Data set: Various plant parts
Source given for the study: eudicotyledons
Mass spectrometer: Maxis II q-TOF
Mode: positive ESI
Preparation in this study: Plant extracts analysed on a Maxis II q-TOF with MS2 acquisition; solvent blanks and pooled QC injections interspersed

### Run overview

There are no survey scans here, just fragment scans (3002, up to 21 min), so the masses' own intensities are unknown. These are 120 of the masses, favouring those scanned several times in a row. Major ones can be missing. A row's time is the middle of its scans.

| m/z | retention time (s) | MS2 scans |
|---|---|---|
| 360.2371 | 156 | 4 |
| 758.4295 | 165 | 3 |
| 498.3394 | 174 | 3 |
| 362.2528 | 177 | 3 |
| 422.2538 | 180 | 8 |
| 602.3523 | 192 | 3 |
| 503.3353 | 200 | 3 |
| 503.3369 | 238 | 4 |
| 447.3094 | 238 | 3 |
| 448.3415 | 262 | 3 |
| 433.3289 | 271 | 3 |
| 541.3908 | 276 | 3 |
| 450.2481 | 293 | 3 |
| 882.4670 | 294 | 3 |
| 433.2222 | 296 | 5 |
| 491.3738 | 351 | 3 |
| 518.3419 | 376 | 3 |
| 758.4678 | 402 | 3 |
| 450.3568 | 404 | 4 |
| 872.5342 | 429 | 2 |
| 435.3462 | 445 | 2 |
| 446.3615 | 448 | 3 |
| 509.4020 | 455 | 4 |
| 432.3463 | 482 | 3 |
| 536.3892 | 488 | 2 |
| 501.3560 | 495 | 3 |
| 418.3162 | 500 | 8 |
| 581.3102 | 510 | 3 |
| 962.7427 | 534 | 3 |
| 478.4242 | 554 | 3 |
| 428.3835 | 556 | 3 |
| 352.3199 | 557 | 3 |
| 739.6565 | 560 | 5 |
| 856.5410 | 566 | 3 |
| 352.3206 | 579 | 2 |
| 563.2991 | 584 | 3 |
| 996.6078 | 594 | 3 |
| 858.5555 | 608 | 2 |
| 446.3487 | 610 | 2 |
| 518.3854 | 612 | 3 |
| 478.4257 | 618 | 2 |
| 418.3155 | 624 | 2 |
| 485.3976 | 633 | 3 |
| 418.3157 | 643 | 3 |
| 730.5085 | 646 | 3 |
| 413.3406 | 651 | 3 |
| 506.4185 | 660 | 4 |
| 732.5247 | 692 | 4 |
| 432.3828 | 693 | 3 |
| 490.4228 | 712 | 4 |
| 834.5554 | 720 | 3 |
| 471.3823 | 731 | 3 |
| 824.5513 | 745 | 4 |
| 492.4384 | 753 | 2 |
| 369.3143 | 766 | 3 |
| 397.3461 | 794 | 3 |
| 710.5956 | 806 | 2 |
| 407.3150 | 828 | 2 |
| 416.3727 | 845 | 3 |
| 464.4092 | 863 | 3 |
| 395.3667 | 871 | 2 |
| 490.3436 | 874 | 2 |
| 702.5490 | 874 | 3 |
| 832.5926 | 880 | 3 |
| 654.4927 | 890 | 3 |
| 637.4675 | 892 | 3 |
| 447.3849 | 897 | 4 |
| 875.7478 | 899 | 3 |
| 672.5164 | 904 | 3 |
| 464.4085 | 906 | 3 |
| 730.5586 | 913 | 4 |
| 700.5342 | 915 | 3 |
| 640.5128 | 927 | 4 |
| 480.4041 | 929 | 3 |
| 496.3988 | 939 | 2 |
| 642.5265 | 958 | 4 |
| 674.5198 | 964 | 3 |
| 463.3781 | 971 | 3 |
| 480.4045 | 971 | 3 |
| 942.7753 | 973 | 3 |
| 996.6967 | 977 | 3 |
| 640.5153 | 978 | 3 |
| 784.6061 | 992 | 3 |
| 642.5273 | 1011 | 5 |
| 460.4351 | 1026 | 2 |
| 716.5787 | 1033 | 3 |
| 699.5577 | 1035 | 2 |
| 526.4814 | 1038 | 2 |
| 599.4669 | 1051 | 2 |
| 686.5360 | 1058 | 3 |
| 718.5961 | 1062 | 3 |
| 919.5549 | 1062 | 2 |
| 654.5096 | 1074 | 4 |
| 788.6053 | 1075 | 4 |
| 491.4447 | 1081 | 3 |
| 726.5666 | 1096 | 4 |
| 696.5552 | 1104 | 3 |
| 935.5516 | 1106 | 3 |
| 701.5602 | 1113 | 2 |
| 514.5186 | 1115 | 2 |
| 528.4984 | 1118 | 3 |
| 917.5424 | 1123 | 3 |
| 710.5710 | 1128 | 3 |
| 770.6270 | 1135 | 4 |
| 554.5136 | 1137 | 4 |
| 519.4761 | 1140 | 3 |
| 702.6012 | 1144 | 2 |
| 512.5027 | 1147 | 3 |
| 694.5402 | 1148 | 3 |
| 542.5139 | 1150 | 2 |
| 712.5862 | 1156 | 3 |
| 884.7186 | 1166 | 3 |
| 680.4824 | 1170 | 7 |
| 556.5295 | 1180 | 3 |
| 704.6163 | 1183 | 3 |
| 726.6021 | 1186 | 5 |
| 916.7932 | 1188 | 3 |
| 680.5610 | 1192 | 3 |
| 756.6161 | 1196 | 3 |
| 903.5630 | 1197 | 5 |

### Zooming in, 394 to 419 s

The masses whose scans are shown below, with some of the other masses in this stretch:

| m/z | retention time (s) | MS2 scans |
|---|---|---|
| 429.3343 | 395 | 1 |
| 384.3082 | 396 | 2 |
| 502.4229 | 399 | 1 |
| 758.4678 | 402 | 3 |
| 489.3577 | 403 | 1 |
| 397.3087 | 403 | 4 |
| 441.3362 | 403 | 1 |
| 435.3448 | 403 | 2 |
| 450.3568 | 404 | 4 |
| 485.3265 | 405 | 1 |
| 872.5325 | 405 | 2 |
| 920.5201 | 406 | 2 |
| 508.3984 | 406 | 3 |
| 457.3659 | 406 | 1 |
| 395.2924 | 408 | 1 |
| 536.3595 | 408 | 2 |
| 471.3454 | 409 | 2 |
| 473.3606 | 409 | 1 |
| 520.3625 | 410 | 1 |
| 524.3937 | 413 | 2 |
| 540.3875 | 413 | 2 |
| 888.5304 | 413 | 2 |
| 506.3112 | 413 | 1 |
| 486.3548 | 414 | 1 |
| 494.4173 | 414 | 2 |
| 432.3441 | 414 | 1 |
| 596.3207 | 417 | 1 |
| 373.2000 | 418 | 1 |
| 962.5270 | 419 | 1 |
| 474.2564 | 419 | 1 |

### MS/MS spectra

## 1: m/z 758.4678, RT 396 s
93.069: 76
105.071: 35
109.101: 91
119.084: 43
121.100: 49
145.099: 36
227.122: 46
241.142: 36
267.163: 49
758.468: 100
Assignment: Not annotated.

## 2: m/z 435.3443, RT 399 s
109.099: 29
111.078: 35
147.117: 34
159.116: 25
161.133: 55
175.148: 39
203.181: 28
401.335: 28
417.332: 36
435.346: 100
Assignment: Ion formula C27H47O4+; adduct and structure open.

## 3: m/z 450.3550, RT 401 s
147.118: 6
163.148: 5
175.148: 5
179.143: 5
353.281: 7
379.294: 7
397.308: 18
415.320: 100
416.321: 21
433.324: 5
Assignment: C27H48NO4+; most likely C27H44O4 as [M+NH4]+. No structure assigned.

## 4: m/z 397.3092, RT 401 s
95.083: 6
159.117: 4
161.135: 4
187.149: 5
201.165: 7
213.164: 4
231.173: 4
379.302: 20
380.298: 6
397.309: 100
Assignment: Tentative composition C27H41O2+.
Ranked candidates:
  0.10 delta7-Dafachronic acid, CC(CCCC(C)C1CCC2C3=CCC4CC(=O)CCC4(C)C3CCC21C)C(=O)O as [M+H-H2O]+
  0.03 CC(=O)C12C3CCCCC3C1CC1C3CCC4CC(=O)CCC4(C)C3CCC12C as [M+H]+
  0.87 not listed

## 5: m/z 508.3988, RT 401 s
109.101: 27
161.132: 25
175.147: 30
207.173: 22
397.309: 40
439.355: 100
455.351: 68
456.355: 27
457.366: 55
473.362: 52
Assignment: Precursor loses H2O + NH3 to 473.362. C30H54NO5+; most likely C30H50O5 as [M+NH4]+. No structure assigned.

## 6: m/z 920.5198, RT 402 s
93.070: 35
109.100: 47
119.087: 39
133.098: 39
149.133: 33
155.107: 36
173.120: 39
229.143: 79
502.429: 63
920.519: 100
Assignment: Low-mass fragments fit 93.070 C7H9+.

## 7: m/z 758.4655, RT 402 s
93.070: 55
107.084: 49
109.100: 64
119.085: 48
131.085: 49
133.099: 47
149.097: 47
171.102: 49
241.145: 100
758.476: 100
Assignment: Unassigned.

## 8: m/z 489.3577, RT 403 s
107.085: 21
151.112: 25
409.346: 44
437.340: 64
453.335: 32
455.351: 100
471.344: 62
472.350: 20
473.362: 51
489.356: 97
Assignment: Precursor loses H2O to 471.344, 2 H2O to 453.335. Ion formula C30H49O5+; adduct and structure open.

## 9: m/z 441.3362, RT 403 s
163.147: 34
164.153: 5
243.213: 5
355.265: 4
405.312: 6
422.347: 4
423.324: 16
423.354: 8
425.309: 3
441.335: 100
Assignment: Precursor loses H2O to 423.324, 2 H2O to 405.312. Tentative composition C29H45O3+.

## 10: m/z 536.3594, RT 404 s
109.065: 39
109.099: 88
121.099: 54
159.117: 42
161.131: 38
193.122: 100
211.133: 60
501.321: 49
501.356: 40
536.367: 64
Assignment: Precursor loses H2O + NH3 to 501.321.

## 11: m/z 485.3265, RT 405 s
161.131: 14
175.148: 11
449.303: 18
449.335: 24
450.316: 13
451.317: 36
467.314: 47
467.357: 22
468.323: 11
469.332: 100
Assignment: Precursor loses H2O to 467.314, 2 H2O to 449.303. Tentative composition C30H45O5+.

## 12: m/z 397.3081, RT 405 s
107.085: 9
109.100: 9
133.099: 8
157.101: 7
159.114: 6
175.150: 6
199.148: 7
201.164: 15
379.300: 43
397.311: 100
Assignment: Tentative composition C27H41O2+.

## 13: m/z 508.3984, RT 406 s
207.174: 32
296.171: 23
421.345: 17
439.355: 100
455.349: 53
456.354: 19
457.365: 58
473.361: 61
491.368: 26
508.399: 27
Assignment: Precursor loses NH3 to 491.368, H2O + NH3 to 473.361. C30H54NO5+; most likely C30H50O5 as [M+NH4]+. No structure assigned.

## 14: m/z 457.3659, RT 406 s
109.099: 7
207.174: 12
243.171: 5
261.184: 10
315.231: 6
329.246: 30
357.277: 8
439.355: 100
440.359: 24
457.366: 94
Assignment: Ion formula C30H49O3+; adduct and structure open.

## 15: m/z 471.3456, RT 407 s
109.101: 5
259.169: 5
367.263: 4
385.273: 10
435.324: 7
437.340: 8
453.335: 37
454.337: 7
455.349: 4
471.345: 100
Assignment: Ion formula C30H47O4+; adduct and structure open.
Ranked candidates for C30H46O4 [M+H]+:
  0.18 enoxolone, CC1(C(=O)O)CCC2(C)CCC3(C)C(=CC(=O)C4C5(C)CCC(O)C(C)(C)C5CCC43C)C2C1
  0.09 11-Keto-beta-boswellic acid, CC1CCC2(C)CCC3(C)C(=CC(=O)C4C5(C)CCC(O)C(C)(C(=O)O)C5CCC43C)C2C1C
  0.73 not listed

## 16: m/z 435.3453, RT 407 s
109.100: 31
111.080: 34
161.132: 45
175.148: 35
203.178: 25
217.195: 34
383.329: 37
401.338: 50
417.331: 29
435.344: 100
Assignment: Precursor loses H2O to 417.331. Ion formula C27H47O4+; adduct and structure open.

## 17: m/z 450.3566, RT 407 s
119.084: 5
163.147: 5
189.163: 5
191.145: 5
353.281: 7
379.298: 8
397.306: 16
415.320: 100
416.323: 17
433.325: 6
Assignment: C27H48NO4+; most likely C27H44O4 as [M+NH4]+. No structure assigned.

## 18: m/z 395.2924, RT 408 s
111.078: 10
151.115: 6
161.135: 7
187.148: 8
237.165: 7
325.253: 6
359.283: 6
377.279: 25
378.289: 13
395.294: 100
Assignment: Precursor loses H2O to 377.279. Formula candidates: C25H40NaO2+ 0.09.

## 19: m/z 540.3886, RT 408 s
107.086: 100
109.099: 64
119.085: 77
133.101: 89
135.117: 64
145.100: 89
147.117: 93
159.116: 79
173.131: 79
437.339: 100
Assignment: C30H54NO7+; most likely C30H50O7 as [M+NH4]+. No structure assigned.

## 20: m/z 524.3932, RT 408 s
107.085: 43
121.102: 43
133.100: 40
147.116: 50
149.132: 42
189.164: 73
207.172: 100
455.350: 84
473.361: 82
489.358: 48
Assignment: C30H54NO6+; most likely C30H50O6 as [M+NH4]+. No structure assigned.

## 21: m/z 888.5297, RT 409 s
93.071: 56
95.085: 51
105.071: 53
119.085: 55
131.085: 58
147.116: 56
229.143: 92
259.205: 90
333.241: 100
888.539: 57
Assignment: Low-mass fragments fit 93.071 C7H9+. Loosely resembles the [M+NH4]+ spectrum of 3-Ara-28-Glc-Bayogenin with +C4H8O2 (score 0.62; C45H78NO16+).

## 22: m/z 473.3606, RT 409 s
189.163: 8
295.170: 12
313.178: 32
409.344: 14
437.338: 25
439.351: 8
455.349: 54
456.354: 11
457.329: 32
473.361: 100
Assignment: Ion formula C30H49O4+; adduct and structure open.

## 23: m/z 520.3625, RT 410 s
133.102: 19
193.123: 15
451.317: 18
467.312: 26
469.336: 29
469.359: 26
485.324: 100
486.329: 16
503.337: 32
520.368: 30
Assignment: Tentative composition C30H50NO6+.

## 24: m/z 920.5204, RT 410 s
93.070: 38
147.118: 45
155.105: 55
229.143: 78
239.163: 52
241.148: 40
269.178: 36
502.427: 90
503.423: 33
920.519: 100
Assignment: Low-mass fragments fit 93.070 C7H9+.

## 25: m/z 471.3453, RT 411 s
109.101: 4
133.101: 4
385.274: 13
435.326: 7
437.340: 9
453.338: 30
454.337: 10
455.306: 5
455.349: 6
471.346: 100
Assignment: Ion formula C30H47O4+; adduct and structure open.
Ranked candidates for C30H46O4 [M+H]+:
  0.18 enoxolone, CC1(C(=O)O)CCC2(C)CCC3(C)C(=CC(=O)C4C5(C)CCC(O)C(C)(C)C5CCC43C)C2C1
  0.09 11-Keto-beta-boswellic acid, CC1CCC2(C)CCC3(C)C(=CC(=O)C4C5(C)CCC(O)C(C)(C(=O)O)C5CCC43C)C2C1C
  0.73 not listed

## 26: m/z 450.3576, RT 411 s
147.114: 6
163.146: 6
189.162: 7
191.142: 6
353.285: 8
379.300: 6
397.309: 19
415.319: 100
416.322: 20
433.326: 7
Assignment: C27H48NO4+; most likely C27H44O4 as [M+NH4]+. No structure assigned.

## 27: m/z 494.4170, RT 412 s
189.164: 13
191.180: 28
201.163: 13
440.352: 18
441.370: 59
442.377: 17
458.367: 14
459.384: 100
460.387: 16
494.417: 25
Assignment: Tentative composition C30H56NO4+.
Ranked candidates for C30H52O4 [M+NH4]+:
  0.24 Protopanaxatriol, CC(C)=CCCC(C)(O)C1CCC2(C)C1C(O)CC1C3(C)CCC(O)C(C)(C)C3C(O)CC12C
  0.04 CC(C)=CCCC(C)(O)C1(O)CCC2(C)C1C(O)CC1C3(C)CCC(O)C(C)(C)C3CCC12C
  0.72 not listed

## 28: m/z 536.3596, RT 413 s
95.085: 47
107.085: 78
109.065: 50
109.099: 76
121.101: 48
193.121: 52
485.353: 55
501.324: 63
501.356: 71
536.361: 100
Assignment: Precursor loses H2O + NH3 to 501.324. Tentative composition C30H50NO7+. This ion alone may not settle the call.

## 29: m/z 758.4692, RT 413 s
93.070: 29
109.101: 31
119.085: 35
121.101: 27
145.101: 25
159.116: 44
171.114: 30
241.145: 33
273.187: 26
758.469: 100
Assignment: Tentative composition C39H68NO13+.

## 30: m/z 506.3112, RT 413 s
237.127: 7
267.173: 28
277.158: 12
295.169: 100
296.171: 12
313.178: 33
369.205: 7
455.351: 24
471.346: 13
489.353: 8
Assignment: Ion formula C28H44NO7+; adduct and structure open. Much of the strong signal is not assigned to this ion.

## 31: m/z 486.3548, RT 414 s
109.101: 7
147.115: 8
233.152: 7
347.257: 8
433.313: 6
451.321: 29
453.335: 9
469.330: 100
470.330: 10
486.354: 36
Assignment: Precursor loses NH3 to 469.330. Tentative composition C30H48NO4+.

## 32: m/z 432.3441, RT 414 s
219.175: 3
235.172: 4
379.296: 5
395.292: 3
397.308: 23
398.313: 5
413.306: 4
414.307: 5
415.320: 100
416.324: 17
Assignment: C27H46NO3+; most likely C27H42O3 as [M+NH4]+. No structure assigned. Class: Steroids and steroid derivatives.

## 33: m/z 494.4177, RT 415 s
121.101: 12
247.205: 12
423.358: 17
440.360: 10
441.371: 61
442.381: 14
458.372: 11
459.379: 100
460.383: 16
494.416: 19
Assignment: Precursor loses H2O + NH3 to 459.379. Tentative composition C30H56NO4+.
Ranked candidates for C30H52O4 [M+NH4]+:
  0.38 MOGROL, CC(CCC(O)C(C)(C)O)C1CCC2(C)C3CC=C4C(CCC(O)C4(C)C)C3(C)C(O)CC12C
  0.62 not listed

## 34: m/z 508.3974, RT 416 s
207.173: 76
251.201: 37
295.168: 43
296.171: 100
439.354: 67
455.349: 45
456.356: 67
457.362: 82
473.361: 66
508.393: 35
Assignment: Precursor loses H2O + NH3 to 473.361. Tentative composition C30H54NO5+. This ion alone may not settle the call.

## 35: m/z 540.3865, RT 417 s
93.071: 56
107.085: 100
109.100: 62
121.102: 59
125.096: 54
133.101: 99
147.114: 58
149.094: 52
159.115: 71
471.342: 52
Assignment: Ion formula C30H54NO7+; adduct and structure open.

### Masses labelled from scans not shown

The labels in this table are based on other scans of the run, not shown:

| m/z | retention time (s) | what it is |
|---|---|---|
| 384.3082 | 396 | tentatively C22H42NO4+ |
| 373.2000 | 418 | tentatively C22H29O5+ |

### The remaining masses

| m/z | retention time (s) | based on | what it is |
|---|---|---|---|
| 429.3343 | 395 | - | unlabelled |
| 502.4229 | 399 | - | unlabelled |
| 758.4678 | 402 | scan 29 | tentatively C39H68NO13+ |
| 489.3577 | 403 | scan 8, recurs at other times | C30H49O5+ (perhaps background, or a peak's tail) |
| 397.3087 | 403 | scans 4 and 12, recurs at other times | tentatively C27H41O2+ (perhaps background, or a peak's tail) |
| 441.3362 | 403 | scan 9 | tentatively C29H45O3+ |
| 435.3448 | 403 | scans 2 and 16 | C27H47O4+ |
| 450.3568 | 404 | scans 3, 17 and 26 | probably C27H44O4 [M+NH4]+ |
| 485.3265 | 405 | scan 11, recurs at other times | tentatively C30H45O5+ (perhaps background, or a peak's tail) |
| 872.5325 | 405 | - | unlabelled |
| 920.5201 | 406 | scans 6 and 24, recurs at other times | unlabelled (perhaps background, or a peak's tail) |
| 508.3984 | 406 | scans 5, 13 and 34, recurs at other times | probably C30H50O5 [M+NH4]+ (perhaps background, or a peak's tail) |
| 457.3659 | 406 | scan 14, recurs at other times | C30H49O3+ (perhaps background, or a peak's tail) |
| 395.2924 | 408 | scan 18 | unlabelled |
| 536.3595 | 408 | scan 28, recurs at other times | tentatively C30H50NO7+ (perhaps background, or a peak's tail) |
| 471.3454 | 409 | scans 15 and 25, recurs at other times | C30H47O4+ (perhaps background, or a peak's tail) |
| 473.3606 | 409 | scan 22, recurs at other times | C30H49O4+ (perhaps background, or a peak's tail) |
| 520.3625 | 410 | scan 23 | tentatively C30H50NO6+ |
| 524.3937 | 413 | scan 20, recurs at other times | probably C30H50O6 [M+NH4]+ (perhaps background, or a peak's tail) |
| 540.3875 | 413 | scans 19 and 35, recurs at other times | probably C30H50O7 [M+NH4]+ (perhaps background, or a peak's tail) |
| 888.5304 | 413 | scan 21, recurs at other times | unlabelled (perhaps background, or a peak's tail) |
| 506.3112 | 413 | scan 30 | probably C28H44NO7+ (the spectrum may be mixed) |
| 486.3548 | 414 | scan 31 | tentatively C30H48NO4+ |
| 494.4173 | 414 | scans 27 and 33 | tentatively C30H56NO4+ |
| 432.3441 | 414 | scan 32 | probably C27H42O3 [M+NH4]+ |
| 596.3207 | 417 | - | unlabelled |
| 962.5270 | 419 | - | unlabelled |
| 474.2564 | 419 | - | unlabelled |